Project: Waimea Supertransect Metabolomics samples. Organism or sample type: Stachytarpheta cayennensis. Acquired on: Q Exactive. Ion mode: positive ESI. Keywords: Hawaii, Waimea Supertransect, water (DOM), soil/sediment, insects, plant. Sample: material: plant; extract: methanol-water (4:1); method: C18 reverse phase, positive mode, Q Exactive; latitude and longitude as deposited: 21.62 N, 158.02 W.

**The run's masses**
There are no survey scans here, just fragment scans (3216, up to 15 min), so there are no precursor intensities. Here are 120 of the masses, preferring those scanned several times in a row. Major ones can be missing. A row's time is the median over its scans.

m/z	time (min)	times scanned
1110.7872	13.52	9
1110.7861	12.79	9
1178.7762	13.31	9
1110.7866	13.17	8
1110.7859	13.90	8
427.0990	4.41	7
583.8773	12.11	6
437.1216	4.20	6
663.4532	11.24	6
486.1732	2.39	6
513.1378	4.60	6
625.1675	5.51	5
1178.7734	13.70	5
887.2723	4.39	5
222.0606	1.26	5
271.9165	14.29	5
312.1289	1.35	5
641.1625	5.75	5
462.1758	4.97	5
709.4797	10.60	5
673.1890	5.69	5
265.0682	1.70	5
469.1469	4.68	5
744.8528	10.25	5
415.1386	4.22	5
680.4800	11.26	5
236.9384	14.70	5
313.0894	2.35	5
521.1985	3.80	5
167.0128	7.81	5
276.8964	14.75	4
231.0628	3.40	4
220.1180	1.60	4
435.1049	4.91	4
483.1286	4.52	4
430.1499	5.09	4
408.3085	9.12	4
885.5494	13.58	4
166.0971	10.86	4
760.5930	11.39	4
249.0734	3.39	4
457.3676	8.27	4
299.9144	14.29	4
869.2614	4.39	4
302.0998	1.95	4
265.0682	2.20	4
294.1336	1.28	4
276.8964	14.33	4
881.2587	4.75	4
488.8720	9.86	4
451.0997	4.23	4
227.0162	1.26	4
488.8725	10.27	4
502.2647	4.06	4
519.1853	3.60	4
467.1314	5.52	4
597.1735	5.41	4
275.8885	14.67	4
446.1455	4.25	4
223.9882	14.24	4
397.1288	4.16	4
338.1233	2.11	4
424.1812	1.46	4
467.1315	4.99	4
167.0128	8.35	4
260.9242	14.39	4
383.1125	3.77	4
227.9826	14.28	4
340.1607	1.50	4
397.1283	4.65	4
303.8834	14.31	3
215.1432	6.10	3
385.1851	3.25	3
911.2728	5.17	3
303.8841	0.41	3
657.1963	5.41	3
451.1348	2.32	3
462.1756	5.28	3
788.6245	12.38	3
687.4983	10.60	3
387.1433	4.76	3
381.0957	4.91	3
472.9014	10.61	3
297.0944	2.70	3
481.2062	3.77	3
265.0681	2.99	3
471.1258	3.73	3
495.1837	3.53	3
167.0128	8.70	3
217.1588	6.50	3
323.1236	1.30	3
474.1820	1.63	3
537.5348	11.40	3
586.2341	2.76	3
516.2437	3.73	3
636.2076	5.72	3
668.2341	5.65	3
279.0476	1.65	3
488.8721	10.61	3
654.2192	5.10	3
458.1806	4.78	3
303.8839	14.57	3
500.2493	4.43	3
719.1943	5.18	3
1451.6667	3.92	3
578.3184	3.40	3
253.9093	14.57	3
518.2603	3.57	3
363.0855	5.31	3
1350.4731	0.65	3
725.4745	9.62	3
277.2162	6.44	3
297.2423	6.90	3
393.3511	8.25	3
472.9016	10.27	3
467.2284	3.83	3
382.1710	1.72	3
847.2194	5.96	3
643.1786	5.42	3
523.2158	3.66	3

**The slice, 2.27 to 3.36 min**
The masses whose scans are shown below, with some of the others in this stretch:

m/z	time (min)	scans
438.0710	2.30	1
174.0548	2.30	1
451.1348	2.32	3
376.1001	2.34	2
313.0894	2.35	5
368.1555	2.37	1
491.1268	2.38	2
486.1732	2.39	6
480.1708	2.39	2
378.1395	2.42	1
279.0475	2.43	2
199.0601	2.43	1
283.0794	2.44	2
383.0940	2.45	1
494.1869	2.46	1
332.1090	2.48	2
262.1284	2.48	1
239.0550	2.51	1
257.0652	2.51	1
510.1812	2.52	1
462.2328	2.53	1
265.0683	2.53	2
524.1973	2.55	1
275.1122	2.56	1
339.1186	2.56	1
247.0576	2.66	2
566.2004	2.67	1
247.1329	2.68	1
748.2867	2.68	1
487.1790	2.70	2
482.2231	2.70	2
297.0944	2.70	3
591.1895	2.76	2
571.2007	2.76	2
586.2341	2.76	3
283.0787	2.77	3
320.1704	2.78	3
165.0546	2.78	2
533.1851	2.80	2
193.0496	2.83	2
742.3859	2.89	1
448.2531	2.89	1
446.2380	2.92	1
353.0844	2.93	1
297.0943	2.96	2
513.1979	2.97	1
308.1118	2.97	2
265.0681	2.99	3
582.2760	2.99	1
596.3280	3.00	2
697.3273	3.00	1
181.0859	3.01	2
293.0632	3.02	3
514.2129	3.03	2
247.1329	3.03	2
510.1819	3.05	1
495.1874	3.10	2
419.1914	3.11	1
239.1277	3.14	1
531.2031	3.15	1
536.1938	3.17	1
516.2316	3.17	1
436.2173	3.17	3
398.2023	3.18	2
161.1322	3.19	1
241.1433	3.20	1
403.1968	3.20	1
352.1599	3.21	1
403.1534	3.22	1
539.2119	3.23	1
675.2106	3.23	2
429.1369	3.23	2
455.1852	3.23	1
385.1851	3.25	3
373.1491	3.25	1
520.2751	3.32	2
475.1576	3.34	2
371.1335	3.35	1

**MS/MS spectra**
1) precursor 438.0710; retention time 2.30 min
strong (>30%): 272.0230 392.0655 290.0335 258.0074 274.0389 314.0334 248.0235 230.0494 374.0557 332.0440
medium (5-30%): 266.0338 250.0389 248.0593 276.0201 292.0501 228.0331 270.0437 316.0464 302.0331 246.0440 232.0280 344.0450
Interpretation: Losses from the precursor: CH2O2 to 392.0655, CH2O2 + H2O to 374.0557, C6H10O5 to 276.0201, C6H12O6 to 258.0074. Formula candidates: C15H20NO12S+, score 0.08.

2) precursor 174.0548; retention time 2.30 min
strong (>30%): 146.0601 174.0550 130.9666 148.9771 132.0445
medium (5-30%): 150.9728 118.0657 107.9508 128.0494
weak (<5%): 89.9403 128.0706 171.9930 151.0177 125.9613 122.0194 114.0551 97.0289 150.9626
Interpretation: Ion formula C10H8NO2+; adduct and structure open.
Assigned peaks:
  118.0657 C8H8N+
  128.0494 C9H6N+
  132.0445 C8H6NO+
  146.0601 C9H8NO+
  174.0550 precursor

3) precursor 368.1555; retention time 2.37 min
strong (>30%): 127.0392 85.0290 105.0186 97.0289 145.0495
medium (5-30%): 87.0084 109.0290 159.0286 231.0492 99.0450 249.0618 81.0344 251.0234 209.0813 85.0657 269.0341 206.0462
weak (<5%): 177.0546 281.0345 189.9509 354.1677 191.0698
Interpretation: Ion C14H26NO10+, likely [M+NH4]+ of C14H22O10; structure open.
Assigned peaks:
  81.0344 C5H5O+
  85.0290 C4H5O2+
  85.0657 C5H9O+
  87.0084 C3H3O3+
  97.0289 C5H5O2+
  99.0450 C5H7O2+
  105.0186 C3H5O4+
  109.0290 C6H5O2+
  127.0392 C6H7O3+
  145.0495 C6H9O4+
  159.0286 C6H7O5+
  177.0546 C10H9O3+
  209.0813 C11H13O4+
  249.0618 C9H13O8+

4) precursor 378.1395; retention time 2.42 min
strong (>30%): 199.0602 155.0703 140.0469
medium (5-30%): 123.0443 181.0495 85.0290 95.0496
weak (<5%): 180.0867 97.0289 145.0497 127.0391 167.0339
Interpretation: [M+NH4]+ of C15H20O10: Glucosyringic acid, COc1cc(C(=O)O)cc(OC)c1OC1OC(CO)C(O)C(O)C1O, or an isomer much like it. Likely class: Tannins.
Candidates for C15H20O10 [M+NH4]+, with the chance of each:
  Glucosyringic acid, COc1cc(C(=O)O)cc(OC)c1OC1OC(CO)C(O)C(O)C1O, p=0.40
  Benzoic acid + 1O, 2MeO, O-Hex, COc1cc(C(=O)OC2OC(CO)C(O)C(O)C2O)cc(OC)c1O, p=0.12
  none of these, p=0.48
Assigned peaks:
  85.0290 C4H5O2+
  95.0496 C6H7O+
  123.0443 C7H7O2+
  140.0469 C7H8O3+•
  155.0703 C8H11O3+
  180.0867 C6H14NO5+
  181.0495 C9H9O4+
  199.0602 C9H11O5+

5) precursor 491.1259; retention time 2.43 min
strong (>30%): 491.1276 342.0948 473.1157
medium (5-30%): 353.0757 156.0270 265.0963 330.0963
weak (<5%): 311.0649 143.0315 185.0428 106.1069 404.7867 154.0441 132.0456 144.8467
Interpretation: Ion C16H18F3N8O7+; neutral C16H17F3N8O7, RDBE 11; structure open.
Assigned peaks:
  342.0948 C14H12N7O4+
  473.1157 C16H16F3N8O6+
  491.1276 precursor

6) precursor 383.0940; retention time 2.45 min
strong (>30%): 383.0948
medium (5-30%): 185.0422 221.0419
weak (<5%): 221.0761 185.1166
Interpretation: Appears at about the same time as scan 4, and the two masses fit one molecule, C15H20O10, as [M+NH4]+ there and [M+Na]+ here. The ion is then C15H20NaO10+.
Candidates for C15H20O10 [M+Na]+, with the chance of each:
  Benzoic acid + 1O, 2MeO, O-Hex, COc1cc(C(=O)OC2OC(CO)C(O)C(O)C2O)cc(OC)c1O, p=0.07
  Glucosyringic acid, COc1cc(C(=O)O)cc(OC)c1OC1OC(CO)C(O)C(O)C1O, p=0.07
  none of these, p=0.86
Assigned peaks:
  185.0422 C6H10NaO5+
  221.0419 C9H10NaO5+
  383.0948 precursor

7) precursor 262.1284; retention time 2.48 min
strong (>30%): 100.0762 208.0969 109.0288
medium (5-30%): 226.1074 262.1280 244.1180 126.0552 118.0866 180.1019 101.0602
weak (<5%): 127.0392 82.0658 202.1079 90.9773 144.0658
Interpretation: Ion C11H20NO6+, likely [M+H]+ of C11H19NO6; structure open.
Candidates for C11H19NO6 [M+H]+, with the chance of each:
  CC(O)(CC(=O)O)CC(=O)NCCCCC(=O)O (in silico), p=0.14
  none of these, p=0.86
Assigned peaks:
  82.0658 C5H8N+
  100.0762 C5H10NO+
  101.0602 C5H9O2+
  109.0288 C6H5O2+
  118.0866 C5H12NO2+
  126.0552 C6H8NO2+
  127.0392 C6H7O3+
  180.1019 C10H14NO2+
  208.0969 C11H14NO3+
  226.1074 C11H16NO4+
  244.1180 C11H18NO5+
  262.1280 precursor

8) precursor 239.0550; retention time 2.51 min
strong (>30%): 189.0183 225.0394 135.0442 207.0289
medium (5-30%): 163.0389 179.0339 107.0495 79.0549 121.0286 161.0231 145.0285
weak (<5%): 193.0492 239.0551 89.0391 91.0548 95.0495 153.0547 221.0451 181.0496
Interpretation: Ion C11H11O6+, likely [M+H]+ of C11H10O6; structure open.
Candidates for C11H10O6 [M+H]+, with the chance of each:
  COC(=O)C1=CC2C(=O)OC1C1OC(=O)CC21, p=0.26
  COC(=O)C1=CC2OC(=O)C1C1CC(=O)OC21, p=0.07
  COC12OC3C4OC(=O)C1C4C1C3OC(=O)C12, p=0.07
  none of these, p=0.60
Assigned peaks:
  79.0549 C6H7+
  107.0495 C7H7O+
  121.0286 C7H5O2+
  135.0442 C8H7O2+
  145.0285 C9H5O2+
  161.0231 C9H5O3+
  163.0389 C9H7O3+
  179.0339 C9H7O4+
  193.0492 C10H9O4+
  207.0289 C10H7O5+
  225.0394 C10H9O6+
  239.0551 precursor

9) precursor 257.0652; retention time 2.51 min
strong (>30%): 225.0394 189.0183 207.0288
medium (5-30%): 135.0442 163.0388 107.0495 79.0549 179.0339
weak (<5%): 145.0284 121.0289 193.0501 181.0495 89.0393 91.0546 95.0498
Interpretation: Ion formula C11H13O7+; adduct and structure open.
Assigned peaks:
  79.0549 C6H7+
  107.0495 C7H7O+
  135.0442 C8H7O2+
  163.0388 C9H7O3+
  179.0339 C9H7O4+
  207.0288 C10H7O5+
  225.0394 C10H9O6+

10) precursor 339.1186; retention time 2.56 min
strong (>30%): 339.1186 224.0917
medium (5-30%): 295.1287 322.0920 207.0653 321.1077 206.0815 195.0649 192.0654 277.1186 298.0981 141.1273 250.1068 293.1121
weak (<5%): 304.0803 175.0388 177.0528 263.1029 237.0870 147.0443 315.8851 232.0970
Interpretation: Ion formula C15H19N2O7+; adduct and structure open.
Assigned peaks:
  147.0443 C9H7O2+
  175.0388 C10H7O3+
  192.0654 C10H10NO3+
  195.0649 C10H11O4+
  206.0815 C11H12NO3+
  207.0653 C11H11O4+
  224.0917 C11H14NO4+
  232.0970 C13H14NO3+
  237.0870 C11H13N2O4+
  263.1029 C13H15N2O4+
  277.1186 C14H17N2O4+
  295.1287 C14H19N2O5+
  321.1077 C15H17N2O6+
  322.0920 C15H16NO7+
  339.1186 precursor

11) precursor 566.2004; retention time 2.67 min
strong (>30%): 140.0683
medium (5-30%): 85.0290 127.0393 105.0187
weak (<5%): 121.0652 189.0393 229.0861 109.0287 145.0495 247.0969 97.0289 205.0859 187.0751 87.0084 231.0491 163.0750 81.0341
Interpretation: By mass alone: 127.0393 C6H7O3+, 105.0187 C3H5O4+, 85.0290 C4H5O2+.

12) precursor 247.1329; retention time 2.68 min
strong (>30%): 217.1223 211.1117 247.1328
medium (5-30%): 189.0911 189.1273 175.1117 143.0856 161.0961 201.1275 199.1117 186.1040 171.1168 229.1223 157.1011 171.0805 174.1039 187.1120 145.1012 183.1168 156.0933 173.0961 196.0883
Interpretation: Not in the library, but it fragments like 9-(hydroxymethyl)-3,6-dimethyl-3,3a,4,5,9a,9b-hexahydroazuleno[4,5-b]furan-2,7-dione (CC1=C2C(=O)C=C(CO)C2C2OC(=O)C(C)C2CC1) offset by -15.9949 = -O. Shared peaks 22, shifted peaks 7. So [M+H]+ of C15H18O3. The link is tentative.
Assigned peaks:
  143.0856 C11H11+
  145.1012 C11H13+
  157.1011 C12H13+
  161.0961 C11H13O+
  171.0805 C12H11O+
  171.1168 C13H15+
  173.0961 C12H13O+
  175.1117 C12H15O+
  183.1168 C14H15+
  187.1120 C13H15O+
  189.0911 C12H13O2+
  189.1273 C13H17O+
  199.1117 C14H15O+
  201.1275 C14H17O+
  211.1117 C15H15O+
  217.1223 C14H17O2+
  229.1223 C15H17O2+
  247.1328 precursor

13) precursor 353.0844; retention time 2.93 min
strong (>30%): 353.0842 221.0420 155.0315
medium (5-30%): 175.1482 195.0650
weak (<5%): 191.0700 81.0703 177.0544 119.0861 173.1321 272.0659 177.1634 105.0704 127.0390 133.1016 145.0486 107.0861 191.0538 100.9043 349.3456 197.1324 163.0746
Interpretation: Ion C14H18NaO9+, likely [M+Na]+ of C14H18O9; structure open.
Assigned peaks:
  81.0703 C6H9+
  119.0861 C9H11+
  155.0315 C5H8NaO4+
  177.0544 C10H9O3+
  191.0700 C11H11O3+
  195.0650 C10H11O4+
  221.0420 C9H10NaO5+
  353.0842 precursor

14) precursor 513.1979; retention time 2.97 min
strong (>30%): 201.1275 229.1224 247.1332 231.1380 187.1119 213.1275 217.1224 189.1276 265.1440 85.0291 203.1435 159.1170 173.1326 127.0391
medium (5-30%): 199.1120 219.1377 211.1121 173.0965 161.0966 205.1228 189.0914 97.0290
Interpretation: Losses from the precursor: C12H20O10 to 189.0914. By mass alone: 173.1326 C13H17+, 159.1170 C12H15+, 127.0391 C6H7O3+, 97.0290 C5H5O2+, 85.0291 C4H5O2+. Formula candidates: C24H33O12+, score 0.43.

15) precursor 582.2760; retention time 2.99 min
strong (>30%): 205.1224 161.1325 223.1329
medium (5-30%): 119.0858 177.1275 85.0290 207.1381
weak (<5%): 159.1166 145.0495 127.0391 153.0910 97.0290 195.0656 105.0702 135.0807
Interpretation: Ion C25H44NO14+, likely [M+NH4]+ of C25H40O14; structure open.
Assigned peaks:
  85.0290 C4H5O2+
  119.0858 C9H11+
  145.0495 C6H9O4+
  159.1166 C12H15+
  161.1325 C12H17+
  177.1275 C12H17O+
  205.1224 C13H17O2+
  207.1381 C13H19O2+
  223.1329 C13H19O3+

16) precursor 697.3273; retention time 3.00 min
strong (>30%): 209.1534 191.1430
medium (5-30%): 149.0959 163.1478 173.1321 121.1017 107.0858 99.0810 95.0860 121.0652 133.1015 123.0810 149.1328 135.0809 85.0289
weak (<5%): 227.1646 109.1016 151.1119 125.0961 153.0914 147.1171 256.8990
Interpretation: Best ion formula, uncertain: C31H53O17+.
Assigned peaks:
  85.0289 C4H5O2+
  95.0860 C7H11+
  99.0810 C6H11O+
  107.0858 C8H11+
  109.1016 C8H13+
  121.0652 C8H9O+
  121.1017 C9H13+
  123.0810 C8H11O+
  133.1015 C10H13+
  135.0809 C9H11O+
  149.0959 C10H13O+
  149.1328 C11H17+
  151.1119 C10H15O+
  163.1478 C12H19+
  173.1321 C13H17+
  191.1430 C13H19O+
  209.1534 C13H21O2+
  227.1646 C13H23O3+

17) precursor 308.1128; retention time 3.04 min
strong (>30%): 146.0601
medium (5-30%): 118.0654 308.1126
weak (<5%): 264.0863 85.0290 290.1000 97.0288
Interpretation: Ion formula C15H18NO6+; adduct and structure open.
Assigned peaks:
  85.0290 C4H5O2+
  118.0654 C8H8N+
  146.0601 C9H8NO+
  264.0863 C13H14NO5+
  308.1126 precursor

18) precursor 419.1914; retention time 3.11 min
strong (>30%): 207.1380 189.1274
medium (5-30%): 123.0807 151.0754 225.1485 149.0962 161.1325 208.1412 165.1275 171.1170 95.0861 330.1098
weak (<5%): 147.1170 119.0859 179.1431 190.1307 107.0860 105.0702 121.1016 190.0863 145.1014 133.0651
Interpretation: Ion C19H31O10+, likely [M+H]+ of C19H30O10; structure open.
Assigned peaks:
  95.0861 C7H11+
  119.0859 C9H11+
  123.0807 C8H11O+
  147.1170 C11H15+
  149.0962 C10H13O+
  151.0754 C9H11O2+
  161.1325 C12H17+
  165.1275 C11H17O+
  171.1170 C13H15+
  179.1431 C12H19O+
  189.1274 C13H17O+
  207.1380 C13H19O2+
  225.1485 C13H21O3+

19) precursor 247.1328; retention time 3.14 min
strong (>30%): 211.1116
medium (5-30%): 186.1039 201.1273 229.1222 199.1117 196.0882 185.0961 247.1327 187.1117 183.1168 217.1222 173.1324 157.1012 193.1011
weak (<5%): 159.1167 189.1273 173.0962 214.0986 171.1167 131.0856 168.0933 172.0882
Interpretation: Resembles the [M+H]+ spectrum of Zaluzanin C, 15-hydroxy (C=C1C(=O)OC2C1CCC(=C)C1CC(O)C(CO)C12, m/z 265.1434); the precursor differs by -H2O. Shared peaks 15, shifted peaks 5. That gives C15H19O3+. The link is tentative.
Assigned peaks:
  131.0856 C10H11+
  157.1012 C12H13+
  159.1167 C12H15+
  171.1167 C13H15+
  173.0962 C12H13O+
  173.1324 C13H17+
  183.1168 C14H15+
  185.0961 C13H13O+
  187.1117 C13H15O+
  189.1273 C13H17O+
  193.1011 C15H13+
  199.1117 C14H15O+
  201.1273 C14H17O+
  211.1116 C15H15O+
  217.1222 C14H17O2+
  229.1222 C15H17O2+
  247.1327 precursor

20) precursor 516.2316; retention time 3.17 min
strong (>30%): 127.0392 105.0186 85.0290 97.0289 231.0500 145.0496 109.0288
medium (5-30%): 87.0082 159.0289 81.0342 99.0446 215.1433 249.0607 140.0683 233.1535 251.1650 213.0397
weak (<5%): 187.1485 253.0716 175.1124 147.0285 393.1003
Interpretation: Ion C20H38NO14+, likely [M+NH4]+ of C20H34O14; structure open.
Assigned peaks:
  81.0342 C5H5O+
  85.0290 C4H5O2+
  87.0082 C3H3O3+
  97.0289 C5H5O2+
  99.0446 C5H7O2+
  105.0186 C3H5O4+
  109.0288 C6H5O2+
  127.0392 C6H7O3+
  145.0496 C6H9O4+
  159.0289 C6H7O5+
  187.1485 C14H19+
  213.0397 C9H9O6+
  215.1433 C15H19O+
  231.0500 C9H11O7+
  233.1535 C15H21O2+
  249.0607 C9H13O8+
  251.1650 C15H23O3+

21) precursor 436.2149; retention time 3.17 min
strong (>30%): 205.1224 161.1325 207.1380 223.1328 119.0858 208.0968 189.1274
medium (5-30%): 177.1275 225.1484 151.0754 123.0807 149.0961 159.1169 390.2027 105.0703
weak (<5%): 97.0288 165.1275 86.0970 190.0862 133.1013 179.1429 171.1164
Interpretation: Elutes with scan 18, and the two masses fit one molecule, C19H30O10, as [M+H]+ there and [M+NH4]+ here. Without that clue: Formula candidates: C23H34NO5S+, score 0.77. Top candidate: [M+H]+ of C23H33NO5S. If C23H34NO5S+: fragments: 225.1484 C13H21O3+, 223.1328 C13H19O3+, 208.0968 C11H14NO3+, 207.1380 C13H19O2+, 205.1224 C13H17O2+, 189.1274 C13H17O+, 177.1275 C12H17O+, 165.1275 C11H17O+, 161.1325 C12H17+, 159.1169 C12H15+, 151.0754 C9H11O2+, 149.0961 C10H13O+, 123.0807 C8H11O+, 119.0858 C9H11+, 105.0703 C8H9+, 97.0288 C5H5O2+.

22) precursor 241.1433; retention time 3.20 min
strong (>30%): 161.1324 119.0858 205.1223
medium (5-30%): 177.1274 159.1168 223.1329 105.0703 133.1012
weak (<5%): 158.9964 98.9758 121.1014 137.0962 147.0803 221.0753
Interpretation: Ion formula C13H21O4+; adduct and structure open.
Assigned peaks:
  105.0703 C8H9+
  119.0858 C9H11+
  133.1012 C10H13+
  159.1168 C12H15+
  161.1324 C12H17+
  177.1274 C12H17O+
  205.1223 C13H17O2+
  223.1329 C13H19O3+

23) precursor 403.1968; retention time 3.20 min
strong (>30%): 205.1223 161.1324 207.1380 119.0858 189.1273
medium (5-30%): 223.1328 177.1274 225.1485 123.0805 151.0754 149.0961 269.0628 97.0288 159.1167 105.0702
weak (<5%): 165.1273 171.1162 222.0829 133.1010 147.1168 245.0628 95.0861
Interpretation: Ion formula C19H31O9+; adduct and structure open.
Assigned peaks:
  97.0288 C5H5O2+
  105.0702 C8H9+
  119.0858 C9H11+
  123.0805 C8H11O+
  149.0961 C10H13O+
  151.0754 C9H11O2+
  159.1167 C12H15+
  161.1324 C12H17+
  165.1273 C11H17O+
  177.1274 C12H17O+
  189.1273 C13H17O+
  205.1223 C13H17O2+
  207.1380 C13H19O2+
  223.1328 C13H19O3+
  225.1485 C13H21O3+

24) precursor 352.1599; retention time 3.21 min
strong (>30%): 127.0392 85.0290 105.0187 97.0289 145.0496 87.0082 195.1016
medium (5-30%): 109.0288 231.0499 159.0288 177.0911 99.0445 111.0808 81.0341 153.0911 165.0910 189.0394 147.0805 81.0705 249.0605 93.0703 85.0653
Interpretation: Ion C14H26NO9+, likely [M+NH4]+ of C14H22O9; structure open.
Candidates for C14H22O9 [M+NH4]+, with the chance of each:
  CC(C)=CCOC1OC(COC(=O)CC(=O)O)C(O)C(O)C1O (in silico), p=0.10
  C=CC(C)(C)OC1OC(COC(=O)CC(=O)O)C(O)C(O)C1O (in silico), p=0.04
  none of these, p=0.86
Assigned peaks:
  81.0341 C5H5O+
  81.0705 C6H9+
  85.0290 C4H5O2+
  85.0653 C5H9O+
  87.0082 C3H3O3+
  93.0703 C7H9+
  97.0289 C5H5O2+
  99.0445 C5H7O2+
  105.0187 C3H5O4+
  109.0288 C6H5O2+
  111.0808 C7H11O+
  127.0392 C6H7O3+
  145.0496 C6H9O4+
  147.0805 C10H11O+
  153.0911 C9H13O2+
  159.0288 C6H7O5+
  165.0910 C10H13O2+
  177.0911 C11H13O2+
  189.0394 C7H9O6+
  195.1016 C11H15O3+
  249.0605 C9H13O8+

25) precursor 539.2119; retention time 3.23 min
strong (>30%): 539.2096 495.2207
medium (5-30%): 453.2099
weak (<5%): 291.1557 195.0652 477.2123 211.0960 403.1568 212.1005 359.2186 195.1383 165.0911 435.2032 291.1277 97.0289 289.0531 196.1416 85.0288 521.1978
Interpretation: Ion C24H36NaO12+, likely [M+Na]+ of C24H36O12; structure open.
Assigned peaks:
  195.0652 C10H11O4+
  211.0960 C11H15O4+
  453.2099 C21H34NaO9+
  477.2123 C23H34NaO9+
  495.2207 C23H36NaO10+
  539.2096 precursor

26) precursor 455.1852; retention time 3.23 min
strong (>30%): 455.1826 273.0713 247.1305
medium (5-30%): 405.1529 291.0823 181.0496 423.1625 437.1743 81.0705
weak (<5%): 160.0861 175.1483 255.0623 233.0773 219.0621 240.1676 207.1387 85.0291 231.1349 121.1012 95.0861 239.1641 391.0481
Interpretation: By mass alone: 121.1012 C9H13+, 95.0861 C7H11+, 85.0291 C4H5O2+, 81.0705 C6H9+.

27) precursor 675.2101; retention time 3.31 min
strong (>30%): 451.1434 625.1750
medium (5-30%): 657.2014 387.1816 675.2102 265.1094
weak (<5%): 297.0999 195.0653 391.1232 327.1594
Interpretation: Losses from the precursor: H2O to 657.2014. Formula candidates: C30H37F2O15+, score 0.59. Top candidate: [M+H]+ of C30H36F2O15. If C30H37F2O15+: fragments: 657.2014 C30H35F2O14+, 625.1750 C29H31F2O13+, 451.1434 C19H25F2O10+, 265.1094 C11H18FO6+.

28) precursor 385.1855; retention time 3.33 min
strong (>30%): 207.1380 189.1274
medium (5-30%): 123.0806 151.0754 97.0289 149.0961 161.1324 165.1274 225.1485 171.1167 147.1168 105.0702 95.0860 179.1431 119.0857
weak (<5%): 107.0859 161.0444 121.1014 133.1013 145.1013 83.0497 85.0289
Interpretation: Ion C19H29O8+, likely [M+H]+ of C19H28O8; structure open.
Assigned peaks:
  95.0860 C7H11+
  97.0289 C5H5O2+
  105.0702 C8H9+
  107.0859 C8H11+
  119.0857 C9H11+
  123.0806 C8H11O+
  147.1168 C11H15+
  149.0961 C10H13O+
  151.0754 C9H11O2+
  161.0444 C6H9O5+
  161.1324 C12H17+
  165.1274 C11H17O+
  171.1167 C13H15+
  179.1431 C12H19O+
  189.1274 C13H17O+
  207.1380 C13H19O2+
  225.1485 C13H21O3+

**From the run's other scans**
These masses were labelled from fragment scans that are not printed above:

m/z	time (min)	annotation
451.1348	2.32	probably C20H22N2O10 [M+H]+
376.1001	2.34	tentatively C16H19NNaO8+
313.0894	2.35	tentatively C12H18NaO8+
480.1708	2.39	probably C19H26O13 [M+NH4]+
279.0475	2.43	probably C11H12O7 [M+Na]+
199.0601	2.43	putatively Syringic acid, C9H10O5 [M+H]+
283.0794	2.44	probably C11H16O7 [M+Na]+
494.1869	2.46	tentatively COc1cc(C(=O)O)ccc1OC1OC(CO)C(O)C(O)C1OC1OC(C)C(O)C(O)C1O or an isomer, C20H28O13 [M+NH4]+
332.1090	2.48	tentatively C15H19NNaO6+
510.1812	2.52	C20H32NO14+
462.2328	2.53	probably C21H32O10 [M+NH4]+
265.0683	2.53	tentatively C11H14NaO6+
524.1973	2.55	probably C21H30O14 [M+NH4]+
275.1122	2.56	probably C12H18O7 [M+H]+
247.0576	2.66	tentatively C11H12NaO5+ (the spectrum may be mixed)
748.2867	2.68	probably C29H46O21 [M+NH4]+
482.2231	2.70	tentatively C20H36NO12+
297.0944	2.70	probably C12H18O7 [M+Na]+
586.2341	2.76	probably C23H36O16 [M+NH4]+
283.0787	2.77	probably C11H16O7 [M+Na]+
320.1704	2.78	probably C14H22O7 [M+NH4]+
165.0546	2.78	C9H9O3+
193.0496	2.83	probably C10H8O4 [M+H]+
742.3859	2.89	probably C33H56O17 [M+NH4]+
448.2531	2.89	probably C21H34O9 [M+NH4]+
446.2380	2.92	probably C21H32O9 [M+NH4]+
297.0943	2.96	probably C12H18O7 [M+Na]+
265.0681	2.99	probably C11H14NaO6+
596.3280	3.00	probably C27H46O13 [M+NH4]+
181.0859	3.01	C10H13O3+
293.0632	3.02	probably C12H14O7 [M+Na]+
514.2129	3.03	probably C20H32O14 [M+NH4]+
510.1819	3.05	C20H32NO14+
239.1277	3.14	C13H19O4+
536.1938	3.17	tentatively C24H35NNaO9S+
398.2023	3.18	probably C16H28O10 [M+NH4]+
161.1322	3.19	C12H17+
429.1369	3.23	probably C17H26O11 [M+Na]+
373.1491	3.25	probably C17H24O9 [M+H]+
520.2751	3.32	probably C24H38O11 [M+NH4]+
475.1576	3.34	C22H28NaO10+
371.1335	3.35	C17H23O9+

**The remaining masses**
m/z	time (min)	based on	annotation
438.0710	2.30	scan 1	no label
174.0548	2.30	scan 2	C10H8NO2+
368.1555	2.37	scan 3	probably C14H22O10 [M+NH4]+
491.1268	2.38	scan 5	C16H18F3N8O7+
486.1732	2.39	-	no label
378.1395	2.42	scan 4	Glucosyringic acid or an isomer, C15H20O10 [M+NH4]+
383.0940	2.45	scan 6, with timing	probably [M+Na]+ of the molecule that gives 378.1395 (Glucosyringic acid or an isomer)
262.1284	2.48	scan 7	probably C11H19NO6 [M+H]+
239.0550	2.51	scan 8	probably C11H10O6 [M+H]+
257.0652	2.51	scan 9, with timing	probably [M+H]+ of the molecule that gives 279.0475 (C11H12O7)
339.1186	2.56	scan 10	C15H19N2O7+
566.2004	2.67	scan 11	no label
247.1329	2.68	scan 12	probably C15H18O3 [M+H]+
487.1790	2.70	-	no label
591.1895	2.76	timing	probably [M+Na]+ of the molecule that gives 586.2341 (C23H36O16)
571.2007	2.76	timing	probably [2M+Na]+ of the molecule that gives 297.0944 (C12H18O7)
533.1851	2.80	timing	probably [M+H-2H2O]+ of the molecule that gives 586.2341 (C23H36O16)
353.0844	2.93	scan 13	probably C14H18O9 [M+Na]+
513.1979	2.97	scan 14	no label
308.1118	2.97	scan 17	C15H18NO6+
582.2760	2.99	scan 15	probably C25H40O14 [M+NH4]+
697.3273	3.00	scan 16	tentatively C31H53O17+
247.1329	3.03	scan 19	C15H19O3+
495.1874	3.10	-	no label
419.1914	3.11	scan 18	probably C19H30O10 [M+H]+
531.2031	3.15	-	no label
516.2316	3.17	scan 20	probably C20H34O14 [M+NH4]+
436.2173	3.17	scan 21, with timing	probably [M+NH4]+ of the molecule that gives 419.1914 (C19H30O10)
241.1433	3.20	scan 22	C13H21O4+
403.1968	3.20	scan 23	C19H31O9+
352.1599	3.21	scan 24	probably C14H22O9 [M+NH4]+
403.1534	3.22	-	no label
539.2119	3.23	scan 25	probably C24H36O12 [M+Na]+
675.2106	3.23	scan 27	no label
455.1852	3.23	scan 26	no label
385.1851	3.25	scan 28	probably C19H28O8 [M+H]+

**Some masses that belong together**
- At 2.42 min, 2 masses probably come from one molecule, Glucosyringic acid or an isomer (C15H20O10): 378.1395 [M+NH4]+ and 383.0940 [M+Na]+.
- At 2.43 min, 2 masses probably come from one molecule, C11H12O7: 279.0475 [M+Na]+ and 257.0652 [M+H]+.
- At 2.70 min, 2 masses probably come from one molecule, C12H18O7: 297.0944 [M+Na]+ and 571.2007 [2M+Na]+.
- At 2.76 min, 3 masses probably come from one molecule, C23H36O16: 586.2341 [M+NH4]+, 591.1895 [M+Na]+ and 533.1851 [M+H-2H2O]+.
- At 3.11 min, 2 masses probably come from one molecule, C19H30O10: 419.1914 [M+H]+ and 436.2173 [M+NH4]+.